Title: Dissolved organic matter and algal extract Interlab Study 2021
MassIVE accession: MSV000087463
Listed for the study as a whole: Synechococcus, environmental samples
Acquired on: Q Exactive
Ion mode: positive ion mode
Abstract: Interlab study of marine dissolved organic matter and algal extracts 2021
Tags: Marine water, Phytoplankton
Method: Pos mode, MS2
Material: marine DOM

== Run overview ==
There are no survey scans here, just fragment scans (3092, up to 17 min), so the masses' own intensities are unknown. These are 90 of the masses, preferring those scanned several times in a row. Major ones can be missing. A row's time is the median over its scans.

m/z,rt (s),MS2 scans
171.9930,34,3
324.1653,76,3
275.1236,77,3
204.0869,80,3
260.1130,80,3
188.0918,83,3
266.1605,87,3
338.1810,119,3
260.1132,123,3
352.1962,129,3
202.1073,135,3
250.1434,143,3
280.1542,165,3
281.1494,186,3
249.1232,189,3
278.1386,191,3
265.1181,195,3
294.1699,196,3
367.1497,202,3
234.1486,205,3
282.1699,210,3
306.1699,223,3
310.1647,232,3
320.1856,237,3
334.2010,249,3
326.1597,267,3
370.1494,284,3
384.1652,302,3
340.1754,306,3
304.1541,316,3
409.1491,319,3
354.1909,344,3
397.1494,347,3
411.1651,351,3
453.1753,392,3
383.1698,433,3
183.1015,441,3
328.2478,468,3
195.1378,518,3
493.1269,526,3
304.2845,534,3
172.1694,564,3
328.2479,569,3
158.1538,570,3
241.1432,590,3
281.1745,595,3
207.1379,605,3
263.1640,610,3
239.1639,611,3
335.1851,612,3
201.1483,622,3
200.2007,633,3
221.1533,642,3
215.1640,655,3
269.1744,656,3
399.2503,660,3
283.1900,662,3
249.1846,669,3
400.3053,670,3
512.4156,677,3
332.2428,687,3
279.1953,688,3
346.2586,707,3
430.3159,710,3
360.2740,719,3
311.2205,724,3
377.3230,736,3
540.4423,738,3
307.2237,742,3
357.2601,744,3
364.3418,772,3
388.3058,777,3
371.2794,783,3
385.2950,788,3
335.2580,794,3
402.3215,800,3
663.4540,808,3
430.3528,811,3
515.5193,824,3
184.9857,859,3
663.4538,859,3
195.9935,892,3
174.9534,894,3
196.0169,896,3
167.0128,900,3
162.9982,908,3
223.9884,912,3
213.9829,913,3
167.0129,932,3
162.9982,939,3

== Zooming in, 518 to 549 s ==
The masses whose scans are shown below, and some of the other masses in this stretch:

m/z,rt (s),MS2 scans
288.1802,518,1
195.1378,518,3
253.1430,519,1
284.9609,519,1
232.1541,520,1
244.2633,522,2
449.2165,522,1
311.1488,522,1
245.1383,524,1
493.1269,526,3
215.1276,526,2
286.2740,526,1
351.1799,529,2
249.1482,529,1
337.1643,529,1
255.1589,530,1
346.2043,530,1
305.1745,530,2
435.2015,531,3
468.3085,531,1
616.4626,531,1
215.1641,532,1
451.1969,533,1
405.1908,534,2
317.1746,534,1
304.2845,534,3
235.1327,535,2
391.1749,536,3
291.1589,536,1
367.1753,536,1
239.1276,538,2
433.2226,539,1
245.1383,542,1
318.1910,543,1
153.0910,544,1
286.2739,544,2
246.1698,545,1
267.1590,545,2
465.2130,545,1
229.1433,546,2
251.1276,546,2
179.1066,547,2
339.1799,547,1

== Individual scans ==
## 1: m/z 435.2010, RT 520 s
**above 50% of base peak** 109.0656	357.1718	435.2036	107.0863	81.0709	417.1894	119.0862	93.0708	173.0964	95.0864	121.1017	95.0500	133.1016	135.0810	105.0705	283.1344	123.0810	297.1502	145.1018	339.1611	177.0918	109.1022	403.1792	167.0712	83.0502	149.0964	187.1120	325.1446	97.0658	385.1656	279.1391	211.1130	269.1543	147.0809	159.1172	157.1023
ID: Likely formula C23H30O8 ([M+H]+, ion C23H31O8+).
Peak assignments: m/z 435.2036 C23H31O8+ precursor; m/z 385.1656 C22H25O6+; m/z 357.1718 C21H25O5+ (loss of C2H6O3); m/z 339.1611 C21H23O4+; m/z 325.1446 C20H21O4+; m/z 297.1502 C19H21O3+; m/z 283.1344 C18H19O3+; m/z 269.1543 C18H21O2+; m/z 211.1130 C15H15O+; m/z 187.1120 C13H15O+; m/z 177.0918 C11H13O2+; m/z 173.0964 C12H13O+; m/z 167.0712 C9H11O3+; m/z 159.1172 C12H15+; m/z 157.1023 C12H13+; m/z 149.0964 C10H13O+; m/z 147.0809 C10H11O+; m/z 119.0862 C9H11+; m/z 109.1022 C8H13+; m/z 109.0656 C7H9O+; m/z 107.0863 C8H11+; m/z 105.0705 C8H9+; m/z 97.0658 C6H9O+; m/z 95.0864 C7H11+; m/z 95.0500 C6H7O+; m/z 93.0708 C7H9+; m/z 83.0502 C5H7O+; m/z 81.0709 C6H9+

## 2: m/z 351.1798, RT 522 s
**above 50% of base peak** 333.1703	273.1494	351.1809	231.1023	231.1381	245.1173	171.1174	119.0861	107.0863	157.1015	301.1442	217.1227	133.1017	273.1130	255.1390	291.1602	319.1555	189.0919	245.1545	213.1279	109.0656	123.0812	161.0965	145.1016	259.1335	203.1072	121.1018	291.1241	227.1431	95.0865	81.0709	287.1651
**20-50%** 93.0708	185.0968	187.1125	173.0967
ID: Likely formula C19H26O6 ([M+H]+, ion C19H27O6+).
Peak assignments: m/z 351.1809 C19H27O6+ precursor; m/z 333.1703 C19H25O5+ (loss of H2O); m/z 319.1555 C18H23O5+ (loss of CH4O); m/z 301.1442 C18H21O4+; m/z 291.1602 C17H23O4+ (loss of C2H4O2); m/z 291.1241 C16H19O5+ (loss of C3H8O); m/z 287.1651 C18H23O3+ (loss of CH2O2 + H2O); m/z 273.1494 C17H21O3+ (loss of C2H6O3); m/z 273.1130 C16H17O4+; m/z 259.1335 C16H19O3+ (loss of C3H8O3); m/z 255.1390 C17H19O2+; m/z 245.1545 C16H21O2+; m/z 231.1381 C15H19O2+; m/z 231.1023 C14H15O3+; m/z 227.1431 C16H19O+; m/z 217.1227 C14H17O2+; m/z 213.1279 C15H17O+; m/z 203.1072 C13H15O2+; m/z 189.0919 C12H13O2+; m/z 187.1125 C13H15O+; m/z 185.0968 C13H13O+; m/z 173.0967 C12H13O+; m/z 171.1174 C13H15+; m/z 161.0965 C11H13O+; m/z 157.1015 C12H13+; m/z 119.0861 C9H11+; m/z 109.0656 C7H9O+; m/z 107.0863 C8H11+; m/z 95.0865 C7H11+; m/z 93.0708 C7H9+; m/z 81.0709 C6H9+

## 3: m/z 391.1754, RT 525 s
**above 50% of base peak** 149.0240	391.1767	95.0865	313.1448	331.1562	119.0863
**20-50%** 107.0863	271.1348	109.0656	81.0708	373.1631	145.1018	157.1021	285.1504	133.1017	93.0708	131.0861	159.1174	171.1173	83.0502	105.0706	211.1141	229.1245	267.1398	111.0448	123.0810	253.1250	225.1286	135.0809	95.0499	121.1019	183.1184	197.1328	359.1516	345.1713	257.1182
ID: Likely formula C21H26O7 ([M+H]+, ion C21H27O7+).
Peak assignments: m/z 391.1767 C21H27O7+ precursor; m/z 359.1516 C20H23O6+ (loss of CH4O); m/z 345.1713 C20H25O5+ (loss of CH2O2); m/z 331.1562 C19H23O5+ (loss of C2H4O2); m/z 313.1448 C19H21O4+ (loss of C2H6O3); m/z 285.1504 C18H21O3+; m/z 271.1348 C17H19O3+; m/z 267.1398 C18H19O2+; m/z 257.1182 C16H17O3+; m/z 225.1286 C16H17O+; m/z 197.1328 C15H17+; m/z 183.1184 C14H15+; m/z 171.1173 C13H15+; m/z 159.1174 C12H15+; m/z 157.1021 C12H13+; m/z 149.0240 C8H5O3+; m/z 131.0861 C10H11+; m/z 119.0863 C9H11+; m/z 111.0448 C6H7O2+; m/z 109.0656 C7H9O+; m/z 107.0863 C8H11+; m/z 105.0706 C8H9+; m/z 95.0865 C7H11+; m/z 95.0499 C6H7O+; m/z 93.0708 C7H9+; m/z 83.0502 C5H7O+; m/z 81.0708 C6H9+
Ranked candidates for C21H26O7 [M+H]+: 19% C=C1CC23CC1(O)CCC2C12C=COC(O1)C(C)(C(=O)OC)C2C3C(=O)OC; 4% COC1(C2=CC(=O)OC2O)CC2(C)C(C)CC3OC(=O)C4=CCCC2(O1)C43C; 4% COC1C(=O)C=C(C)C2CC3OC(=O)CC4C(C)C(=O)C5(O)OCC34C5C21C; 4% CC1C(C)C23C(OC(=O)C2C)OC24C(=O)OC1C32C(C)C1OC(=O)C(C)C14C; 69% other

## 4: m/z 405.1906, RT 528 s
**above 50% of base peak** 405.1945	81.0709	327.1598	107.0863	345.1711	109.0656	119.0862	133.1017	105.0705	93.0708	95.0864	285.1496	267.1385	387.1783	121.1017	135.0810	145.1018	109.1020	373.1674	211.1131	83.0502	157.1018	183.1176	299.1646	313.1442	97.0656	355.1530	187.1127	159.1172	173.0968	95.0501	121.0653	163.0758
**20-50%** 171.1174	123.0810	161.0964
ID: Likely formula C22H28O7 ([M+H]+, ion C22H29O7+).
Peak assignments: m/z 405.1945 C22H29O7+ precursor; m/z 373.1674 C21H25O6+ (loss of CH4O); m/z 345.1711 C20H25O5+ (loss of C2H4O2); m/z 327.1598 C20H23O4+ (loss of C2H6O3); m/z 313.1442 C19H21O4+ (loss of C3H8O3); m/z 299.1646 C19H23O3+; m/z 285.1496 C18H21O3+; m/z 267.1385 C18H19O2+; m/z 211.1131 C15H15O+; m/z 187.1127 C13H15O+; m/z 183.1176 C14H15+; m/z 173.0968 C12H13O+; m/z 171.1174 C13H15+; m/z 163.0758 C10H11O2+; m/z 161.0964 C11H13O+; m/z 159.1172 C12H15+; m/z 157.1018 C12H13+; m/z 121.0653 C8H9O+; m/z 119.0862 C9H11+; m/z 109.1020 C8H13+; m/z 109.0656 C7H9O+; m/z 107.0863 C8H11+; m/z 105.0705 C8H9+; m/z 97.0656 C6H9O+; m/z 95.0864 C7H11+; m/z 95.0501 C6H7O+; m/z 93.0708 C7H9+; m/z 83.0502 C5H7O+; m/z 81.0709 C6H9+

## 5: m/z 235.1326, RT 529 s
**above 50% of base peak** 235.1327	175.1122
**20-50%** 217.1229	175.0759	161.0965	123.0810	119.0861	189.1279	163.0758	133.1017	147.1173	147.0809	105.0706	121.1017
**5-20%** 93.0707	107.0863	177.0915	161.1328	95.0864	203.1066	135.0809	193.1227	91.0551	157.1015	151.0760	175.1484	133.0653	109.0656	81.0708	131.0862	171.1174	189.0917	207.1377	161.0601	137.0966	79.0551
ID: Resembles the [M+H-2H2O]+ spectrum of artemisinin (CC1CCC2C(C)C(=O)OC3OC4(C)CCC1C32OO4, m/z 247.1329); the precursor differs by -C. (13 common, 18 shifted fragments) Ion formula C14H19O3+. The link is tentative.
Peak assignments: m/z 235.1327 C14H19O3+ precursor; m/z 217.1229 C14H17O2+ (loss of H2O); m/z 193.1227 C12H17O2+ (loss of C2H2O); m/z 189.1279 C13H17O+ (loss of CH2O2); m/z 189.0917 C12H13O2+ (loss of C2H6O); m/z 177.0915 C11H13O2+ (loss of C3H6O); m/z 175.1122 C12H15O+ (loss of C2H4O2); m/z 171.1174 C13H15+ (loss of CH2O2 + H2O); m/z 161.1328 C12H17+ (loss of C2H2O3); m/z 161.0965 C11H13O+ (loss of C3H6O2); m/z 151.0760 C9H11O2+ (loss of C5H8O); m/z 147.1173 C11H15+ (loss of C3H4O3); m/z 147.0809 C10H11O+ (loss of C4H8O2); m/z 137.0966 C9H13O+ (loss of C5H6O2); m/z 133.0653 C9H9O+; m/z 131.0862 C10H11+; m/z 119.0861 C9H11+; m/z 109.0656 C7H9O+; m/z 107.0863 C8H11+; m/z 105.0706 C8H9+; m/z 95.0864 C7H11+; m/z 93.0707 C7H9+; m/z 91.0551 C7H7+; m/z 81.0708 C6H9+; m/z 79.0551 C6H7+

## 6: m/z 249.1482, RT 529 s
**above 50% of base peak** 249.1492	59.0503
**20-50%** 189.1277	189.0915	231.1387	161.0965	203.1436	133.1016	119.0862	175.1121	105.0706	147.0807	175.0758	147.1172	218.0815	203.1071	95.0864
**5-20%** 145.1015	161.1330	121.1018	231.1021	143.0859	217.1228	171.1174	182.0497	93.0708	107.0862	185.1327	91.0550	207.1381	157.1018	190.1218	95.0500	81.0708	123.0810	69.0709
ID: Likely formula C15H20O3 ([M+H]+, ion C15H21O3+).
Peak assignments: m/z 249.1492 C15H21O3+ precursor; m/z 231.1387 C15H19O2+ (loss of H2O); m/z 217.1228 C14H17O2+ (loss of CH4O); m/z 207.1381 C13H19O2+ (loss of C2H2O); m/z 203.1436 C14H19O+ (loss of CH2O2); m/z 203.1071 C13H15O2+ (loss of C2H6O); m/z 189.1277 C13H17O+ (loss of C2H4O2); m/z 189.0915 C12H13O2+ (loss of C3H8O); m/z 185.1327 C14H17+ (loss of CH2O2 + H2O); m/z 175.1121 C12H15O+ (loss of C3H6O2); m/z 175.0758 C11H11O2+ (loss of C4H10O); m/z 171.1174 C13H15+ (loss of C2H6O3); m/z 161.1330 C12H17+ (loss of C3H4O3); m/z 161.0965 C11H13O+ (loss of C4H8O2); m/z 157.1018 C12H13+ (loss of C3H8O3); m/z 147.1172 C11H15+; m/z 147.0807 C10H11O+; m/z 143.0859 C11H11+; m/z 119.0862 C9H11+; m/z 107.0862 C8H11+; m/z 105.0706 C8H9+; m/z 95.0864 C7H11+; m/z 95.0500 C6H7O+; m/z 93.0708 C7H9+; m/z 91.0550 C7H7+; m/z 81.0708 C6H9+; m/z 69.0709 C5H9+; m/z 59.0503 C3H7O+

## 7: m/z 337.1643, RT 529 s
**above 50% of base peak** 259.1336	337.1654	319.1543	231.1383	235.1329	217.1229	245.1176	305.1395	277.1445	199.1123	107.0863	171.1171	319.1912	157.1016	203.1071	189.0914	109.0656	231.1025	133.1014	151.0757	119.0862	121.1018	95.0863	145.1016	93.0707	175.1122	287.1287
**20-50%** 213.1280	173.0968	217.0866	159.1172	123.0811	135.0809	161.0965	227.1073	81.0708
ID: Ion formula C18H25O6+; adduct and structure open.
Peak assignments: m/z 337.1654 C18H25O6+ precursor; m/z 319.1543 C18H23O5+ (loss of H2O); m/z 305.1395 C17H21O5+ (loss of CH4O); m/z 287.1287 C17H19O4+; m/z 277.1445 C16H21O4+ (loss of C2H4O2); m/z 259.1336 C16H19O3+ (loss of C2H6O3); m/z 245.1176 C15H17O3+ (loss of C3H8O3); m/z 231.1383 C15H19O2+; m/z 231.1025 C14H15O3+; m/z 227.1073 C15H15O2+; m/z 217.1229 C14H17O2+; m/z 217.0866 C13H13O3+; m/z 213.1280 C15H17O+; m/z 203.1071 C13H15O2+; m/z 199.1123 C14H15O+; m/z 189.0914 C12H13O2+; m/z 175.1122 C12H15O+; m/z 173.0968 C12H13O+; m/z 171.1171 C13H15+; m/z 161.0965 C11H13O+; m/z 159.1172 C12H15+; m/z 157.1016 C12H13+; m/z 151.0757 C9H11O2+; m/z 119.0862 C9H11+; m/z 109.0656 C7H9O+; m/z 107.0863 C8H11+; m/z 95.0863 C7H11+; m/z 93.0707 C7H9+; m/z 81.0708 C6H9+

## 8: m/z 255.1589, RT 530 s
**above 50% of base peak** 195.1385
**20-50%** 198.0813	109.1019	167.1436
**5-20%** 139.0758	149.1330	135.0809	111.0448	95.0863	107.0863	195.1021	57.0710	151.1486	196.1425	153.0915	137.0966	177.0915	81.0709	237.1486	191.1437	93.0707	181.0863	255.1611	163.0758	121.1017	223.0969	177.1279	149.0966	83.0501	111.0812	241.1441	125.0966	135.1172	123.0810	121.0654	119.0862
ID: Likely formula C14H22O4 ([M+H]+, ion C14H23O4+).
Peak assignments: m/z 255.1611 C14H23O4+ precursor; m/z 241.1441 C13H21O4+ (loss of CH2); m/z 195.1385 C12H19O2+ (loss of C2H4O2); m/z 195.1021 C11H15O3+ (loss of C3H8O); m/z 191.1437 C13H19O+ (loss of CH2O2 + H2O); m/z 181.0863 C10H13O3+ (loss of C4H10O); m/z 177.1279 C12H17O+ (loss of C2H6O3); m/z 177.0915 C11H13O2+; m/z 167.1436 C11H19O+ (loss of C3H4O3); m/z 153.0915 C9H13O2+; m/z 151.1486 C11H19+; m/z 149.1330 C11H17+; m/z 149.0966 C10H13O+; m/z 139.0758 C8H11O2+; m/z 137.0966 C9H13O+; m/z 135.1172 C10H15+; m/z 125.0966 C8H13O+; m/z 121.0654 C8H9O+; m/z 119.0862 C9H11+; m/z 111.0812 C7H11O+; m/z 111.0448 C6H7O2+; m/z 109.1019 C8H13+; m/z 107.0863 C8H11+; m/z 95.0863 C7H11+; m/z 93.0707 C7H9+; m/z 83.0501 C5H7O+; m/z 81.0709 C6H9+; m/z 57.0710 C4H9+

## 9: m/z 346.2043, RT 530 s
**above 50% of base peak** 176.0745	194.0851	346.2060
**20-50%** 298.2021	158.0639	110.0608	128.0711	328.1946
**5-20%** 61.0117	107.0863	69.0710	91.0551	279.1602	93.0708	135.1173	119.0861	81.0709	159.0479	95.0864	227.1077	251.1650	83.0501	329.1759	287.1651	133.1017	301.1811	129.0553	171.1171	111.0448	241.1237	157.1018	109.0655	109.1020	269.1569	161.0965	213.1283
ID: Tentative composition C17H32NO4S+.
Peak assignments: m/z 346.2060 C17H32NO4S+ precursor; m/z 328.1946 C17H30NO3S+ (loss of H2O); m/z 298.2021 C16H28NO4+ (loss of CH4S); m/z 251.1650 C15H23O3+; m/z 213.1283 C15H17O+; m/z 194.0851 C7H16NO3S+; m/z 176.0745 C7H14NO2S+; m/z 171.1171 C13H15+; m/z 161.0965 C11H13O+; m/z 159.0479 C7H11O2S+; m/z 158.0639 C7H12NOS+; m/z 157.1018 C12H13+; m/z 135.1173 C10H15+; m/z 129.0553 C6H9O3+; m/z 128.0711 C6H10NO2+; m/z 119.0861 C9H11+; m/z 111.0448 C6H7O2+; m/z 110.0608 C6H8NO+; m/z 109.1020 C8H13+; m/z 109.0655 C7H9O+; m/z 107.0863 C8H11+; m/z 95.0864 C7H11+; m/z 93.0708 C7H9+; m/z 91.0551 C7H7+; m/z 83.0501 C5H7O+; m/z 81.0709 C6H9+; m/z 69.0710 C5H9+; m/z 61.0117 C2H5S+

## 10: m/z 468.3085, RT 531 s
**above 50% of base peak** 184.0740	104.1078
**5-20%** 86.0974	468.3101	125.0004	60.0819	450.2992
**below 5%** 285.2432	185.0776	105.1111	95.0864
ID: LPC 14:0, C22H46NO7P, [M+H]+; lysophosphatidylcholine by its class-specific fragments.
Peak assignments: m/z 468.3101 C22H47NO7P+ precursor; m/z 450.2992 C22H45NO6P+ (loss of H2O); m/z 184.0740 C5H15NO4P+; m/z 125.0004 C2H6O4P+; m/z 104.1078 C5H14NO+; m/z 86.0974 C5H12N+; m/z 60.0819 C3H10N+

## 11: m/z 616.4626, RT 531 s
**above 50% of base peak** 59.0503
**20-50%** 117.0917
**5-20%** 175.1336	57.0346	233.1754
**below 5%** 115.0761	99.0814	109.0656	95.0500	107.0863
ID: Likely PPG (10), CC(O)COC(C)COC(C)COC(C)COC(C)COC(C)COC(C)COC(C)COC(C)COC(C)CO (C30H62O11, [M+NH4]+). Likely class: Organooxygen compounds.
Peak assignments: m/z 233.1754 C12H25O4+; m/z 175.1336 C9H19O3+; m/z 117.0917 C6H13O2+; m/z 115.0761 C6H11O2+; m/z 59.0503 C3H7O+; m/z 57.0346 C3H5O+
Ranked candidates for C30H62O11 [M+NH4]+: 80% PPG (10), CC(O)COC(C)COC(C)COC(C)COC(C)COC(C)COC(C)COC(C)COC(C)COC(C)CO; 6% CC(O)COC(C)COC(C)COC(C)COC(C)COCC(C)OCC(C)OCC(C)OCC(C)OCC(C)O; 14% other

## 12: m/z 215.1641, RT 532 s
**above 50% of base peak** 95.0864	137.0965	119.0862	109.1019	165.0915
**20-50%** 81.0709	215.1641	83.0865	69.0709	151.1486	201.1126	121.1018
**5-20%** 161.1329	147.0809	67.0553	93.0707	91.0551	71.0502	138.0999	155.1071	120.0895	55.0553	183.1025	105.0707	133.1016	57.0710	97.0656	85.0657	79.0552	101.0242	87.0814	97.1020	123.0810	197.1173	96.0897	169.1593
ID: Likely formula C12H22O3 ([M+H]+, ion C12H23O3+).
Peak assignments: m/z 215.1641 C12H23O3+ precursor; m/z 169.1593 C11H21O+ (loss of CH2O2); m/z 161.1329 C12H17+ (loss of 3 H2O); m/z 155.1071 C9H15O2+ (loss of C3H8O); m/z 151.1486 C11H19+ (loss of CH2O2 + H2O); m/z 137.0965 C9H13O+; m/z 119.0862 C9H11+; m/z 109.1019 C8H13+; m/z 105.0707 C8H9+; m/z 101.0242 C4H5O3+; m/z 97.1020 C7H13+; m/z 97.0656 C6H9O+; m/z 95.0864 C7H11+; m/z 93.0707 C7H9+; m/z 91.0551 C7H7+; m/z 87.0814 C5H11O+; m/z 85.0657 C5H9O+; m/z 83.0865 C6H11+; m/z 81.0709 C6H9+; m/z 79.0552 C6H7+; m/z 71.0502 C4H7O+; m/z 69.0709 C5H9+; m/z 67.0553 C5H7+; m/z 57.0710 C4H9+; m/z 55.0553 C4H7+

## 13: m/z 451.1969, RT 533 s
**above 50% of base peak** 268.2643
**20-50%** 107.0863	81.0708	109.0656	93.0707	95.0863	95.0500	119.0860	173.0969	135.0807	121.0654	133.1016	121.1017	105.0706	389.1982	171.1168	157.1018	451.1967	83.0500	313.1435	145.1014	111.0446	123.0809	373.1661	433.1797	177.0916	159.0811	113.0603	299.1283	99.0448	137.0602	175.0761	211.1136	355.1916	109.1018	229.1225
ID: Tentative composition C23H31O9+. This scan alone may not settle the call.
Peak assignments: m/z 451.1967 C23H31O9+ precursor; m/z 389.1982 C22H29O6+ (loss of CH2O3); m/z 373.1661 C21H25O6+ (loss of C2H6O3); m/z 355.1916 C22H27O4+ (loss of CH4O5); m/z 299.1283 C18H19O4+; m/z 229.1225 C15H17O2+; m/z 211.1136 C15H15O+; m/z 177.0916 C11H13O2+; m/z 175.0761 C11H11O2+; m/z 173.0969 C12H13O+; m/z 171.1168 C13H15+; m/z 159.0811 C11H11O+; m/z 157.1018 C12H13+; m/z 137.0602 C8H9O2+; m/z 121.0654 C8H9O+; m/z 119.0860 C9H11+; m/z 113.0603 C6H9O2+; m/z 111.0446 C6H7O2+; m/z 109.1018 C8H13+; m/z 109.0656 C7H9O+; m/z 107.0863 C8H11+; m/z 105.0706 C8H9+; m/z 99.0448 C5H7O2+; m/z 95.0863 C7H11+; m/z 95.0500 C6H7O+; m/z 93.0707 C7H9+; m/z 83.0500 C5H7O+; m/z 81.0708 C6H9+

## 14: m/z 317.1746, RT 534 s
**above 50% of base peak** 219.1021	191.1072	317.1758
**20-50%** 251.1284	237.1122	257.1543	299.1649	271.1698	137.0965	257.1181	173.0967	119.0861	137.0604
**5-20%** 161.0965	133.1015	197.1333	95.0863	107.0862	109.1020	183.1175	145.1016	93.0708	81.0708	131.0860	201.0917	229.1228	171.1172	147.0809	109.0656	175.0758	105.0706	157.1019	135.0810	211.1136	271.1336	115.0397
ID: Ion formula C19H25O4+; adduct and structure open.
Peak assignments: m/z 317.1758 C19H25O4+ precursor; m/z 299.1649 C19H23O3+ (loss of H2O); m/z 271.1698 C18H23O2+ (loss of CH2O2); m/z 271.1336 C17H19O3+ (loss of C2H6O); m/z 257.1543 C17H21O2+ (loss of C2H4O2); m/z 257.1181 C16H17O3+ (loss of C3H8O); m/z 251.1284 C14H19O4+ (loss of C5H6); m/z 237.1122 C13H17O4+ (loss of C6H8); m/z 229.1228 C15H17O2+ (loss of C4H8O2); m/z 219.1021 C13H15O3+ (loss of C6H10O); m/z 211.1136 C15H15O+; m/z 201.0917 C13H13O2+; m/z 197.1333 C15H17+; m/z 191.1072 C12H15O2+; m/z 183.1175 C14H15+; m/z 175.0758 C11H11O2+; m/z 173.0967 C12H13O+; m/z 171.1172 C13H15+; m/z 161.0965 C11H13O+; m/z 157.1019 C12H13+; m/z 147.0809 C10H11O+; m/z 137.0965 C9H13O+; m/z 137.0604 C8H9O2+; m/z 131.0860 C10H11+; m/z 119.0861 C9H11+; m/z 115.0397 C5H7O3+; m/z 109.1020 C8H13+; m/z 109.0656 C7H9O+; m/z 107.0862 C8H11+; m/z 105.0706 C8H9+; m/z 95.0863 C7H11+; m/z 93.0708 C7H9+; m/z 81.0708 C6H9+

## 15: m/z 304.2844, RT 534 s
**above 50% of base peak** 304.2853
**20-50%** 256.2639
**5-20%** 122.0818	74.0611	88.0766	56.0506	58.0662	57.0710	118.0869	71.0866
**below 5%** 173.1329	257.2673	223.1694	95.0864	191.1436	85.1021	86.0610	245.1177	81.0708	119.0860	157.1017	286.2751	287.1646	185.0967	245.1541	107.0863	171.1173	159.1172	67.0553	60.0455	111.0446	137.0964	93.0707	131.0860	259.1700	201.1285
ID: [M+H]+ of C17H37NO3; a weak lead is N,N-bis(2-hydroxyethyl)tridecan-1-amine oxide, CCCCCCCCCCCCC[N+]([O-])(CCO)CCO or something close to it. Likely class: Organonitrogen compounds.
Peak assignments: m/z 304.2853 C17H38NO3+ precursor; m/z 286.2751 C17H36NO2+ (loss of H2O); m/z 256.2639 C16H34NO+ (loss of CH4O2); m/z 137.0964 C9H13O+; m/z 122.0818 C4H12NO3+; m/z 119.0860 C9H11+; m/z 118.0869 C5H12NO2+; m/z 107.0863 C8H11+; m/z 95.0864 C7H11+; m/z 93.0707 C7H9+; m/z 88.0766 C4H10NO+; m/z 86.0610 C4H8NO+; m/z 85.1021 C6H13+; m/z 81.0708 C6H9+; m/z 74.0611 C3H8NO+; m/z 71.0866 C5H11+; m/z 67.0553 C5H7+; m/z 60.0455 C2H6NO+; m/z 58.0662 C3H8N+; m/z 57.0710 C4H9+; m/z 56.0506 C3H6N+

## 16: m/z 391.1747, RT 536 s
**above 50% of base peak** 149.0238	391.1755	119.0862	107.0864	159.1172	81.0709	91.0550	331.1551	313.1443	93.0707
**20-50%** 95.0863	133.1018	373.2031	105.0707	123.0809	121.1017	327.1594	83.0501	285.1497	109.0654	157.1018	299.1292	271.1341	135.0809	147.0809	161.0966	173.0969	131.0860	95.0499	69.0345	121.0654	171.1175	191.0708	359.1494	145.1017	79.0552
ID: Likely formula C21H26O7 ([M+H]+, ion C21H27O7+).
Peak assignments: m/z 391.1755 C21H27O7+ precursor; m/z 359.1494 C20H23O6+ (loss of CH4O); m/z 331.1551 C19H23O5+ (loss of C2H4O2); m/z 327.1594 C20H23O4+ (loss of CH2O2 + H2O); m/z 313.1443 C19H21O4+ (loss of C2H6O3); m/z 299.1292 C18H19O4+ (loss of C3H8O3); m/z 285.1497 C18H21O3+; m/z 271.1341 C17H19O3+; m/z 191.0708 C11H11O3+; m/z 173.0969 C12H13O+; m/z 171.1175 C13H15+; m/z 161.0966 C11H13O+; m/z 159.1172 C12H15+; m/z 157.1018 C12H13+; m/z 149.0238 C8H5O3+; m/z 147.0809 C10H11O+; m/z 131.0860 C10H11+; m/z 121.0654 C8H9O+; m/z 119.0862 C9H11+; m/z 109.0654 C7H9O+; m/z 107.0864 C8H11+; m/z 105.0707 C8H9+; m/z 95.0863 C7H11+; m/z 95.0499 C6H7O+; m/z 93.0707 C7H9+; m/z 91.0550 C7H7+; m/z 83.0501 C5H7O+; m/z 81.0709 C6H9+; m/z 79.0552 C6H7+; m/z 69.0345 C4H5O+

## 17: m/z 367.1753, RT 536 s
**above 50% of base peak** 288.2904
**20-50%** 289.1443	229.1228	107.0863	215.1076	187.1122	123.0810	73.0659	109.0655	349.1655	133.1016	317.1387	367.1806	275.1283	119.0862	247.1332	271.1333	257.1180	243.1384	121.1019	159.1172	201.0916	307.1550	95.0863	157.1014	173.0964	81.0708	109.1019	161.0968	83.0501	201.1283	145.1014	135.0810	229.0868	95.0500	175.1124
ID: Ion formula C19H27O7+; adduct and structure open.
Peak assignments: m/z 367.1806 C19H27O7+ precursor; m/z 349.1655 C19H25O6+ (loss of H2O); m/z 317.1387 C18H21O5+; m/z 307.1550 C17H23O5+ (loss of C2H4O2); m/z 289.1443 C17H21O4+ (loss of C2H6O3); m/z 275.1283 C16H19O4+ (loss of C3H8O3); m/z 271.1333 C17H19O3+; m/z 257.1180 C16H17O3+; m/z 247.1332 C15H19O3+; m/z 243.1384 C16H19O2+; m/z 229.1228 C15H17O2+; m/z 215.1076 C14H15O2+; m/z 201.1283 C14H17O+; m/z 201.0916 C13H13O2+; m/z 187.1122 C13H15O+; m/z 175.1124 C12H15O+; m/z 173.0964 C12H13O+; m/z 161.0968 C11H13O+; m/z 159.1172 C12H15+; m/z 157.1014 C12H13+; m/z 119.0862 C9H11+; m/z 109.1019 C8H13+; m/z 109.0655 C7H9O+; m/z 107.0863 C8H11+; m/z 95.0863 C7H11+; m/z 95.0500 C6H7O+; m/z 83.0501 C5H7O+; m/z 81.0708 C6H9+; m/z 73.0659 C4H9O+

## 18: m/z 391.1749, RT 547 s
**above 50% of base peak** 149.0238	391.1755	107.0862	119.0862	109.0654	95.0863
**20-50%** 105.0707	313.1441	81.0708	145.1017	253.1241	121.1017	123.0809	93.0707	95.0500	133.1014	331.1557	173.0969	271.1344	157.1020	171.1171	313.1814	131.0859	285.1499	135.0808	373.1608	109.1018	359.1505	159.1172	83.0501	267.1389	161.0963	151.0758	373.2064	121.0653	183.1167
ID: Likely formula C21H26O7 ([M+H]+, ion C21H27O7+).
Peak assignments: m/z 391.1755 C21H27O7+ precursor; m/z 359.1505 C20H23O6+ (loss of CH4O); m/z 331.1557 C19H23O5+ (loss of C2H4O2); m/z 313.1814 C20H25O3+ (loss of CH2O4); m/z 313.1441 C19H21O4+ (loss of C2H6O3); m/z 285.1499 C18H21O3+; m/z 271.1344 C17H19O3+; m/z 267.1389 C18H19O2+; m/z 253.1241 C17H17O2+; m/z 173.0969 C12H13O+; m/z 171.1171 C13H15+; m/z 161.0963 C11H13O+; m/z 159.1172 C12H15+; m/z 157.1020 C12H13+; m/z 151.0758 C9H11O2+; m/z 149.0238 C8H5O3+; m/z 131.0859 C10H11+; m/z 121.0653 C8H9O+; m/z 119.0862 C9H11+; m/z 109.1018 C8H13+; m/z 109.0654 C7H9O+; m/z 107.0862 C8H11+; m/z 105.0707 C8H9+; m/z 95.0863 C7H11+; m/z 95.0500 C6H7O+; m/z 93.0707 C7H9+; m/z 83.0501 C5H7O+; m/z 81.0708 C6H9+
Ranked candidates for C21H26O7 [M+H]+: 39% Salvinorin B, COC(=O)C1CC(O)C(=O)C2C1(C)CCC1C(=O)OC(c3ccoc3)CC12C; 7% C=C1CC23CC1(O)CCC2C12C=COC(O1)C(C)(C(=O)OC)C2C3C(=O)OC; 3% C=C(C)C1CCC23OC2C(CC(C)(O)C=C2C=C(C=O)C(OC)(C1)O2)OC3=O (in silico); 51% other

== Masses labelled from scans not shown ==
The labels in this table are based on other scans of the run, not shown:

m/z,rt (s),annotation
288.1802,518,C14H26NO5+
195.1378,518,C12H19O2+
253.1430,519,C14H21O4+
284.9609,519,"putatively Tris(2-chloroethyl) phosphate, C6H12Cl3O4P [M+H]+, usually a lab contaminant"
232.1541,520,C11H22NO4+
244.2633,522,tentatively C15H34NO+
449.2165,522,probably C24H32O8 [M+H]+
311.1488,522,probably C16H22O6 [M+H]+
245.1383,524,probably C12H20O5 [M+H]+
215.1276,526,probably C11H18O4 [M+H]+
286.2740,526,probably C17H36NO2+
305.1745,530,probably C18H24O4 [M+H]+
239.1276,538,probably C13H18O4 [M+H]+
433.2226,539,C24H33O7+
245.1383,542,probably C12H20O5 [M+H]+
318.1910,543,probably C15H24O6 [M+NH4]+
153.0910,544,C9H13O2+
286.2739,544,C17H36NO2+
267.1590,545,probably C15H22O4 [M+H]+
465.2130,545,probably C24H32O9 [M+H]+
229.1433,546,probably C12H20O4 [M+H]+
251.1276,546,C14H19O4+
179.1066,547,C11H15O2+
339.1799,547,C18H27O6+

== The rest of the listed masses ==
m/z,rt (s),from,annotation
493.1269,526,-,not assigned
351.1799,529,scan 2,probably C19H26O6 [M+H]+
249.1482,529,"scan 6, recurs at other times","probably C15H20O3 [M+H]+ (perhaps background, or a peak's tail)"
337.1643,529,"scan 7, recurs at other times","C18H25O6+ (perhaps background, or a peak's tail)"
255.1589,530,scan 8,probably C14H22O4 [M+H]+
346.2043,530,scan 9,tentatively C17H32NO4S+
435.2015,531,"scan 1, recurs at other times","probably C23H30O8 [M+H]+ (perhaps background, or a peak's tail)"
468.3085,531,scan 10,"LPC 14:0, C22H46NO7P [M+H]+"
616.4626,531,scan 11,"likely PPG (10), C30H62O11 [M+NH4]+, usually a lab contaminant"
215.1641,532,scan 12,probably C12H22O3 [M+H]+
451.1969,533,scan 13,tentatively C23H31O9+
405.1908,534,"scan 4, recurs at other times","probably C22H28O7 [M+H]+ (perhaps background, or a peak's tail)"
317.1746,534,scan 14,C19H25O4+
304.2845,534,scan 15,"tentatively N,N-bis(2-hydroxyethyl)tridecan-1-amine oxide or an isomer, C17H37NO3 [M+H]+, usually a lab contaminant"
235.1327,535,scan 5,C14H19O3+
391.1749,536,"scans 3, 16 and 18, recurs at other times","probably C21H26O7 [M+H]+ (perhaps background, or a peak's tail)"
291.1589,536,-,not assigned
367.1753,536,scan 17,C19H27O7+
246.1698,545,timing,probably [M+NH4]+ of the molecule that gives 229.1433 (C12H20O4)

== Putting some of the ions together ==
- At 546 s, 2 masses probably come from one molecule, C12H20O4: 229.1433 [M+H]+ and 246.1698 [M+NH4]+.